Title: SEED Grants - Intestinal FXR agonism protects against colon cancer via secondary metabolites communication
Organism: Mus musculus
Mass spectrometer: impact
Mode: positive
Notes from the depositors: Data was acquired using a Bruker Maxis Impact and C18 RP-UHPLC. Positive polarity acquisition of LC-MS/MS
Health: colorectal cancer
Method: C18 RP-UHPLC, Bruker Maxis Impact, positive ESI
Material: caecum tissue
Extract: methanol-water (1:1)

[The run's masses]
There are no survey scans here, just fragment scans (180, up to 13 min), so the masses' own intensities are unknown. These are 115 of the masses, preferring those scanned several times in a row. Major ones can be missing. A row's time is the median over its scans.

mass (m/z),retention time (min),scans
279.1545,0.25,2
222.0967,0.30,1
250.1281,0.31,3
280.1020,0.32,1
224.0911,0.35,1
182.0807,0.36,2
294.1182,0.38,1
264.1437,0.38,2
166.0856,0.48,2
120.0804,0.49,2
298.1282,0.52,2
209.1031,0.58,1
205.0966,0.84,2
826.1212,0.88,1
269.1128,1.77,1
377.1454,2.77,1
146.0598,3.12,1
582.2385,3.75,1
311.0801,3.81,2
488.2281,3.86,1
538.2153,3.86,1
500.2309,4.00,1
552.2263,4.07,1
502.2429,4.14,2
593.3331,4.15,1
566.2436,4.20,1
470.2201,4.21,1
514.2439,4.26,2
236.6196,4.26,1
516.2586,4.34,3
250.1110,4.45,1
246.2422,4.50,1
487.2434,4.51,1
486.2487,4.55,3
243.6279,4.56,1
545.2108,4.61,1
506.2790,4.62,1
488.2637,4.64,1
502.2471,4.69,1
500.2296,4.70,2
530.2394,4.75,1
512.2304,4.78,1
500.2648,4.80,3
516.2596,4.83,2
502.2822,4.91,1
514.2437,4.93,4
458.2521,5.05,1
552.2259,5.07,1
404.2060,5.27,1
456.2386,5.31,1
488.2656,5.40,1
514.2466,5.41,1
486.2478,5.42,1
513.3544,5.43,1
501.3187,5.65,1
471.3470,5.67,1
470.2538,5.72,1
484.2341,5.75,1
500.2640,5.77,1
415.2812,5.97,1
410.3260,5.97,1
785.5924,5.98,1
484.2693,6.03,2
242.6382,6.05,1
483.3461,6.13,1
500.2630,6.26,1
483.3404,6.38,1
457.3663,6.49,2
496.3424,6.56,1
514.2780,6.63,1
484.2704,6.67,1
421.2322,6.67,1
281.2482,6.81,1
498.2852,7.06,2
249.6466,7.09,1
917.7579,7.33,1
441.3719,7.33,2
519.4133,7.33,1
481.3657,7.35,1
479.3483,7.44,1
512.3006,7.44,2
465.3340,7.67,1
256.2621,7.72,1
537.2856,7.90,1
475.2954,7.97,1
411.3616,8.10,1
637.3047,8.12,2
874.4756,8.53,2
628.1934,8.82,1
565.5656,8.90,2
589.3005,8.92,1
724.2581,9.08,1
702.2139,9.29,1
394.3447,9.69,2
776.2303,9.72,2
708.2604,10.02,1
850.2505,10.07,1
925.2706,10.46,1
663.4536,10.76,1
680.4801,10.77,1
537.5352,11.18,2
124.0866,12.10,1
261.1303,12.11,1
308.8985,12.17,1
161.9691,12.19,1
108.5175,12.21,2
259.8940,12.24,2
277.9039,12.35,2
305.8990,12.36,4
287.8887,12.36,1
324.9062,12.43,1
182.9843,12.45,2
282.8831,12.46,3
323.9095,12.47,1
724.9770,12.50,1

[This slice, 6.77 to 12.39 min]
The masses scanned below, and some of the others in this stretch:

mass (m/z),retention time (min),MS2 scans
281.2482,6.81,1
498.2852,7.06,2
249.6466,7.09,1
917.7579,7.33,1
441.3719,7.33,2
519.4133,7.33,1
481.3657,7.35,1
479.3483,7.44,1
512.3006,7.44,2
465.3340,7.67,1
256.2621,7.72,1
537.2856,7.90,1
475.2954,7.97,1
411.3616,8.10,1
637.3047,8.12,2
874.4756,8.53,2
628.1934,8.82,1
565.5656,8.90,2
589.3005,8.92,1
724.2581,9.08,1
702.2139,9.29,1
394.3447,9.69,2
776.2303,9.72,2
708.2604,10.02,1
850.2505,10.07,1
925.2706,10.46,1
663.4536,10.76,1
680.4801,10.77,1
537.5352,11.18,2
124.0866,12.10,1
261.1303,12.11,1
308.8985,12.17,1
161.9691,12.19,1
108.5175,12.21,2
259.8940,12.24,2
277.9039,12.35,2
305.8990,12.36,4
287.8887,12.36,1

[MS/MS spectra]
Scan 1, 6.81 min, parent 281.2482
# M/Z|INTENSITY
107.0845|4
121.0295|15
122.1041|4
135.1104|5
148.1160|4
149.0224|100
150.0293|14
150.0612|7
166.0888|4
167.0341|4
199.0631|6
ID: Ion formula probably C18H33O2+. This scan alone may not settle the call. Some main peaks are unassigned, so the spectrum may be mixed.

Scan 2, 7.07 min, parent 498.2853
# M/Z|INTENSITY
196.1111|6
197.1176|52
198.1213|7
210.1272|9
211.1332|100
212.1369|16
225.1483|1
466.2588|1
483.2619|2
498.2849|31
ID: Ion formula probably C24H45NNaO6S+. Another ion of the same compound would help confirm this. Confidence 0.57.
Fragment ions: m/z 196.1111 C14H14N+ | m/z 197.1176 C11H17O3+ | m/z 211.1332 C12H19O3+ | m/z 498.2849 C24H45NNaO6S+ (precursor)

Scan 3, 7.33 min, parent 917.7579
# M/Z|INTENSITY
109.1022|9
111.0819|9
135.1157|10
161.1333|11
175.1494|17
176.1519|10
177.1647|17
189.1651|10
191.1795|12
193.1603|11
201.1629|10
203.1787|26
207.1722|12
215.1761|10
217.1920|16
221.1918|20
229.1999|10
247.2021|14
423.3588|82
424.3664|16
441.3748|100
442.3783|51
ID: Ion formula probably C60H101O6+. This scan alone may not settle the call.

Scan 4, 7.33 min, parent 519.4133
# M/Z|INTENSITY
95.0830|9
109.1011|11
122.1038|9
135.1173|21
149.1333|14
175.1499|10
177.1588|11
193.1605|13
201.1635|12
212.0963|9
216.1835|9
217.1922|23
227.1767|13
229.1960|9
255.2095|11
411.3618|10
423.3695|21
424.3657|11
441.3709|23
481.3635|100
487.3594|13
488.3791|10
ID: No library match. Formula: undetermined. Low-mass fragments fit 135.1173 C10H15+, 109.1011 C8H13+.

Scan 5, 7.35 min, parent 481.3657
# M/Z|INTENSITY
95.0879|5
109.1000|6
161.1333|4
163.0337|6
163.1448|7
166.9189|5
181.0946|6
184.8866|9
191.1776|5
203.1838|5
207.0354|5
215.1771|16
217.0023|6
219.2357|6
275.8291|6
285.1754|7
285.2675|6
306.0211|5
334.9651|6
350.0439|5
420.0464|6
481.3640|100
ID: Composition C30H50NaO3+; not identified further. This scan alone may not settle the call.

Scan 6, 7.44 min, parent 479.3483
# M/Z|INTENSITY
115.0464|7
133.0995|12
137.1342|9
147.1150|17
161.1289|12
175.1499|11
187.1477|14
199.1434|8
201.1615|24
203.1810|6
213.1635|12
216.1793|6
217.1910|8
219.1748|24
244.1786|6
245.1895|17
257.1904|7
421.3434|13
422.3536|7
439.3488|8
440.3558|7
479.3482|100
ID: Ion formula probably C30H48NaO3+. Confidence 0.54.
Fragment ions: m/z 187.1477 C14H19+ | m/z 213.1635 C16H21+ | m/z 219.1748 C15H23O+ | m/z 245.1895 C17H25O+ | m/z 257.1904 C18H25O+ | m/z 422.3536 C30H46O+• | m/z 479.3482 C30H48NaO3+ (precursor)

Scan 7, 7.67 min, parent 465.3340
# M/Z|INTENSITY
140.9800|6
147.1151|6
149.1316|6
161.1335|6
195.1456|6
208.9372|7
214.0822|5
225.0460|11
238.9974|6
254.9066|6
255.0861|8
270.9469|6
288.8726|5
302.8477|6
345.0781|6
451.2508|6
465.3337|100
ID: Ion formula probably C29H46NaO3+. This scan alone may not settle the call.

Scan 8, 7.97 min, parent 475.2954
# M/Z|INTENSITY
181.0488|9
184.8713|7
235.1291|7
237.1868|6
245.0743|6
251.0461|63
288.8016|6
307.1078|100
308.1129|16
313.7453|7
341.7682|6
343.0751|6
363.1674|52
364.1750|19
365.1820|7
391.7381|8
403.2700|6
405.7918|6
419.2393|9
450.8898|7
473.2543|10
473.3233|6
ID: C28H44O4P+; most likely C28H43O4P as [M+H]+. No structure assigned. This scan alone may not settle the call. Confidence 0.82.
Fragment ions: m/z 251.0461 C12H12O4P+ | m/z 307.1078 C16H20O4P+ loss of C12H24

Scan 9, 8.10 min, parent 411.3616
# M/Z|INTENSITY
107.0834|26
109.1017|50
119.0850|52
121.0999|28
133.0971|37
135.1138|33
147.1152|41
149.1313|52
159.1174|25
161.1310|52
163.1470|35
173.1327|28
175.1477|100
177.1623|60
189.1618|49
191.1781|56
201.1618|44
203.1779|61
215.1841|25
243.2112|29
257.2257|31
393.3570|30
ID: Composition C29H47O+; not identified further. This scan alone may not settle the call. Confidence 0.98.
Fragment ions: m/z 109.1017 C8H13+ | m/z 119.0850 C9H11+ | m/z 121.0999 C9H13+ | m/z 149.1313 C11H17+ | m/z 161.1310 C12H17+ | m/z 163.1470 C12H19+ | m/z 173.1327 C13H17+ | m/z 175.1477 C13H19+ | m/z 177.1623 C13H21+ | m/z 191.1781 C14H23+ | m/z 203.1779 C15H23+ | m/z 243.2112 C18H27+ loss of C11H20O | m/z 257.2257 C19H29+ loss of C10H18O

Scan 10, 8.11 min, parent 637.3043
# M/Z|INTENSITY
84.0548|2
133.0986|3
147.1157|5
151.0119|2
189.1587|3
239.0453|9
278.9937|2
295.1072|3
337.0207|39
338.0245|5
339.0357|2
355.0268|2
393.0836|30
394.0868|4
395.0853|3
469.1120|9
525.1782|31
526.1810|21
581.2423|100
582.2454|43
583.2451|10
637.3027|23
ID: Ion formula probably C33H51O8P2+. Confidence 0.58.
Ranked candidates for C33H50O8P2 [M+H]+: CC(C)(C)c1ccc(OP2(=O)OCC3(CO2)COP(=O)(Oc2ccc(C(C)(C)C)cc2C(C)(C)C)OC3)c(C(C)(C)C)c1, p=47% | something else, p=53%
Fragment ions: m/z 147.1157 C11H15+ | m/z 239.0453 C11H12O4P+ | m/z 393.0836 C15H23O8P2+ | m/z 525.1782 C25H35O8P2+ loss of C8H16 | m/z 581.2423 C29H43O8P2+ loss of C4H8 | m/z 637.3027 C33H51O8P2+ (precursor)

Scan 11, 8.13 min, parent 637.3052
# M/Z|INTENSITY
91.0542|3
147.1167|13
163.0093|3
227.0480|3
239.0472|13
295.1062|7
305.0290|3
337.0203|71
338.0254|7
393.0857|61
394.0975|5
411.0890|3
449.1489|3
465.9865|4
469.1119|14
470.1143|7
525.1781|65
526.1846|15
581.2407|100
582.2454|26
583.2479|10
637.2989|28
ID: Ion formula probably C33H51O8P2+. Confidence 0.58.
Ranked candidates for C33H50O8P2 [M+H]+: CC(C)(C)c1ccc(OP2(=O)OCC3(CO2)COP(=O)(Oc2ccc(C(C)(C)C)cc2C(C)(C)C)OC3)c(C(C)(C)C)c1, p=47% | something else, p=53%
Fragment ions: m/z 147.1167 C11H15+ | m/z 295.1062 C8H25O7P2+ | m/z 393.0857 C15H23O8P2+ | m/z 525.1781 C25H35O8P2+ loss of C8H16 | m/z 526.1846 C25H36O8P2+• | m/z 581.2407 C29H43O8P2+ loss of C4H8 | m/z 637.2989 C33H51O8P2+ (precursor)

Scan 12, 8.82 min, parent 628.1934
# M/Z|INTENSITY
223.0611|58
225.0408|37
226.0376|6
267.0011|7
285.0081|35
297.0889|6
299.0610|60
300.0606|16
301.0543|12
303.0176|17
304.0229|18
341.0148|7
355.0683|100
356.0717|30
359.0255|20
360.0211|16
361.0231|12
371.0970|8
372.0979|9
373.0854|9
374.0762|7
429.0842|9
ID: Reads as siloxane background ion. This scan alone may not settle the call. Confidence 0.93.

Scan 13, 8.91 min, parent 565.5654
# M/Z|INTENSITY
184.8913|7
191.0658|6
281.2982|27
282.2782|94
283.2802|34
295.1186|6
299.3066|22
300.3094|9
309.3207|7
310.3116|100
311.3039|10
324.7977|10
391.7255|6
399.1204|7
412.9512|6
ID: Composition C36H73N2O2+; not identified further. This scan alone may not settle the call.

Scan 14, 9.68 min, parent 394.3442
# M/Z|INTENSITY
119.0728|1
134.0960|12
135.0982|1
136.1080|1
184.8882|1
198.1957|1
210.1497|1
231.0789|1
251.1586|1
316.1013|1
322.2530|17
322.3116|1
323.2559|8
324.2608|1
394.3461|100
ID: Likely DODPA, CC(C)(C)CC(C)(C)c1ccc(Nc2ccc(C(C)(C)CC(C)(C)C)cc2)cc1 or a close isomer (C28H43N, [M+H]+). This scan alone may not settle the call. Confidence 0.70.
Ranked candidates for C28H43N [M+H]+: DODPA, CC(C)(C)CC(C)(C)c1ccc(Nc2ccc(C(C)(C)CC(C)(C)C)cc2)cc1, p=43% | CCCCCC(C)(C)c1ccc(Nc2ccc(C(C)(C)CCCCC)cc2)cc1, p=9% | CCCC(C)C(C)(C)c1ccc(Nc2ccc(C(C)(C)C(C)CCC)cc2)cc1, p=3% | something else, p=45%
Fragment ions: m/z 134.0960 C9H12N+ | m/z 322.2530 C23H32N+ loss of C5H12 | m/z 394.3461 C28H44N+ (precursor)

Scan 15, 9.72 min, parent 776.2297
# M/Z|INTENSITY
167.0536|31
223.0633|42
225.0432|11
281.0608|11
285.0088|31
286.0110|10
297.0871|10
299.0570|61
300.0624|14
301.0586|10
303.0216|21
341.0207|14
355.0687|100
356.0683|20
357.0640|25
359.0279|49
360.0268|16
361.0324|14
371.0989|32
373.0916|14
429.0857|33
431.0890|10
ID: Reads as siloxane background ion. Confidence 0.95.

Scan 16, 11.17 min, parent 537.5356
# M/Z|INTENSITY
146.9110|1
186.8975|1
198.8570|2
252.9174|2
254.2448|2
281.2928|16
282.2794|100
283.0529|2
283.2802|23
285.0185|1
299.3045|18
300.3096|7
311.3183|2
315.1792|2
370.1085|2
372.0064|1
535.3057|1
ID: [M+H]+ of C34H68N2O2; a weak lead is N-[2-(hexadecanoylamino)ethyl]hexadecanamide, CCCCCCCCCCCCCCCC(=O)NCCNC(=O)CCCCCCCCCCCCCCC or something close to it. Confidence 0.68.
Fragment ions: m/z 281.2928 C18H37N2+ | m/z 282.2794 C18H36NO+ | m/z 299.3045 C18H39N2O+

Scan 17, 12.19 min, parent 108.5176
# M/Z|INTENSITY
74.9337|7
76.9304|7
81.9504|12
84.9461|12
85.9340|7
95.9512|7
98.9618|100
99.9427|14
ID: Reads as inorganic or metal-containing ion. This scan alone may not settle the call. Confidence 0.77.

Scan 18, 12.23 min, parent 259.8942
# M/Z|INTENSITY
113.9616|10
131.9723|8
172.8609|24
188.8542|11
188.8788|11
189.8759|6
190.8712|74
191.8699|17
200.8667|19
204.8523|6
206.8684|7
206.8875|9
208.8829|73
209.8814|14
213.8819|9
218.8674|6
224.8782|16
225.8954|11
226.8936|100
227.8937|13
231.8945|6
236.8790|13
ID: Reads as inorganic or metal-containing ion. Confidence 0.80.

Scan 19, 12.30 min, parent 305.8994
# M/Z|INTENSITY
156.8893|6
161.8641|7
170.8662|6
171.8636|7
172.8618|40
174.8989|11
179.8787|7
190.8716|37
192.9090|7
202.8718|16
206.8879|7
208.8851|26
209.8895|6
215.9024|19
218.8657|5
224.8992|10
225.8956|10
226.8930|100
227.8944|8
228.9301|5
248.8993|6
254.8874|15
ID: Reads as inorganic or metal-containing ion. Confidence 0.80.

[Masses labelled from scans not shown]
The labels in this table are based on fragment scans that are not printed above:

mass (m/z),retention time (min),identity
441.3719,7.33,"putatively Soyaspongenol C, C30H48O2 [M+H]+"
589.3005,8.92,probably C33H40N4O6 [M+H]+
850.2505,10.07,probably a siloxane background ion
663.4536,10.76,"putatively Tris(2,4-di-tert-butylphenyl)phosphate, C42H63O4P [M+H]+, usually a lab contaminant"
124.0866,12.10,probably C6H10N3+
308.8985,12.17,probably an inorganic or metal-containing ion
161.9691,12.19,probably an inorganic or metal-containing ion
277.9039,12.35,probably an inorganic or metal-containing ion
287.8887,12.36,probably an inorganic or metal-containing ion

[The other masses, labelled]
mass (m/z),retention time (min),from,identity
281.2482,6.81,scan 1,tentatively C18H33O2+ (the spectrum may be mixed)
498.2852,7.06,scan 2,tentatively C24H45NNaO6S+
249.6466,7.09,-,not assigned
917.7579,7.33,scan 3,tentatively C60H101O6+
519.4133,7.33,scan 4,not assigned
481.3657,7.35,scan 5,probably C30H50NaO3+
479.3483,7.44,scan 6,tentatively C30H48NaO3+
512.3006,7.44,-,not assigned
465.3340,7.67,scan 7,tentatively C29H46NaO3+
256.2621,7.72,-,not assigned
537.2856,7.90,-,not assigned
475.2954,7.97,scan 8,probably C28H43O4P [M+H]+
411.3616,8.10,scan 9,probably C29H47O+
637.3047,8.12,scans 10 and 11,tentatively C33H51O8P2+
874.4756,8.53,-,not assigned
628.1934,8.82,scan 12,probably a siloxane background ion
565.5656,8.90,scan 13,probably C36H73N2O2+
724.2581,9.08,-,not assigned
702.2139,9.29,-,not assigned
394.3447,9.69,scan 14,"likely DODPA or an isomer, C28H43N [M+H]+, usually a lab contaminant"
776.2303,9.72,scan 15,probably a siloxane background ion
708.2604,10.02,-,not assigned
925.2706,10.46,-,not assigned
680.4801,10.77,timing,"probably [M+NH4]+ of the molecule that gives 663.4536 (putatively Tris(2,4-di-tert-butylphenyl)phosphate), usually a lab contaminant"
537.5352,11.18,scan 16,"tentatively N-[2-(hexadecanoylamino)ethyl]hexadecanamide or an isomer, C34H68N2O2 [M+H]+, usually a lab contaminant"
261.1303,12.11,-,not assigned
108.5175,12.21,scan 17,probably an inorganic or metal-containing ion
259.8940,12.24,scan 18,probably an inorganic or metal-containing ion
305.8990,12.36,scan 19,probably an inorganic or metal-containing ion

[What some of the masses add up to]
- At 10.76 min, 2 masses probably come from one molecule, putatively Tris(2,4-di-tert-butylphenyl)phosphate (C42H63O4P), usually a lab contaminant: 663.4536 [M+H]+ and 680.4801 [M+NH4]+.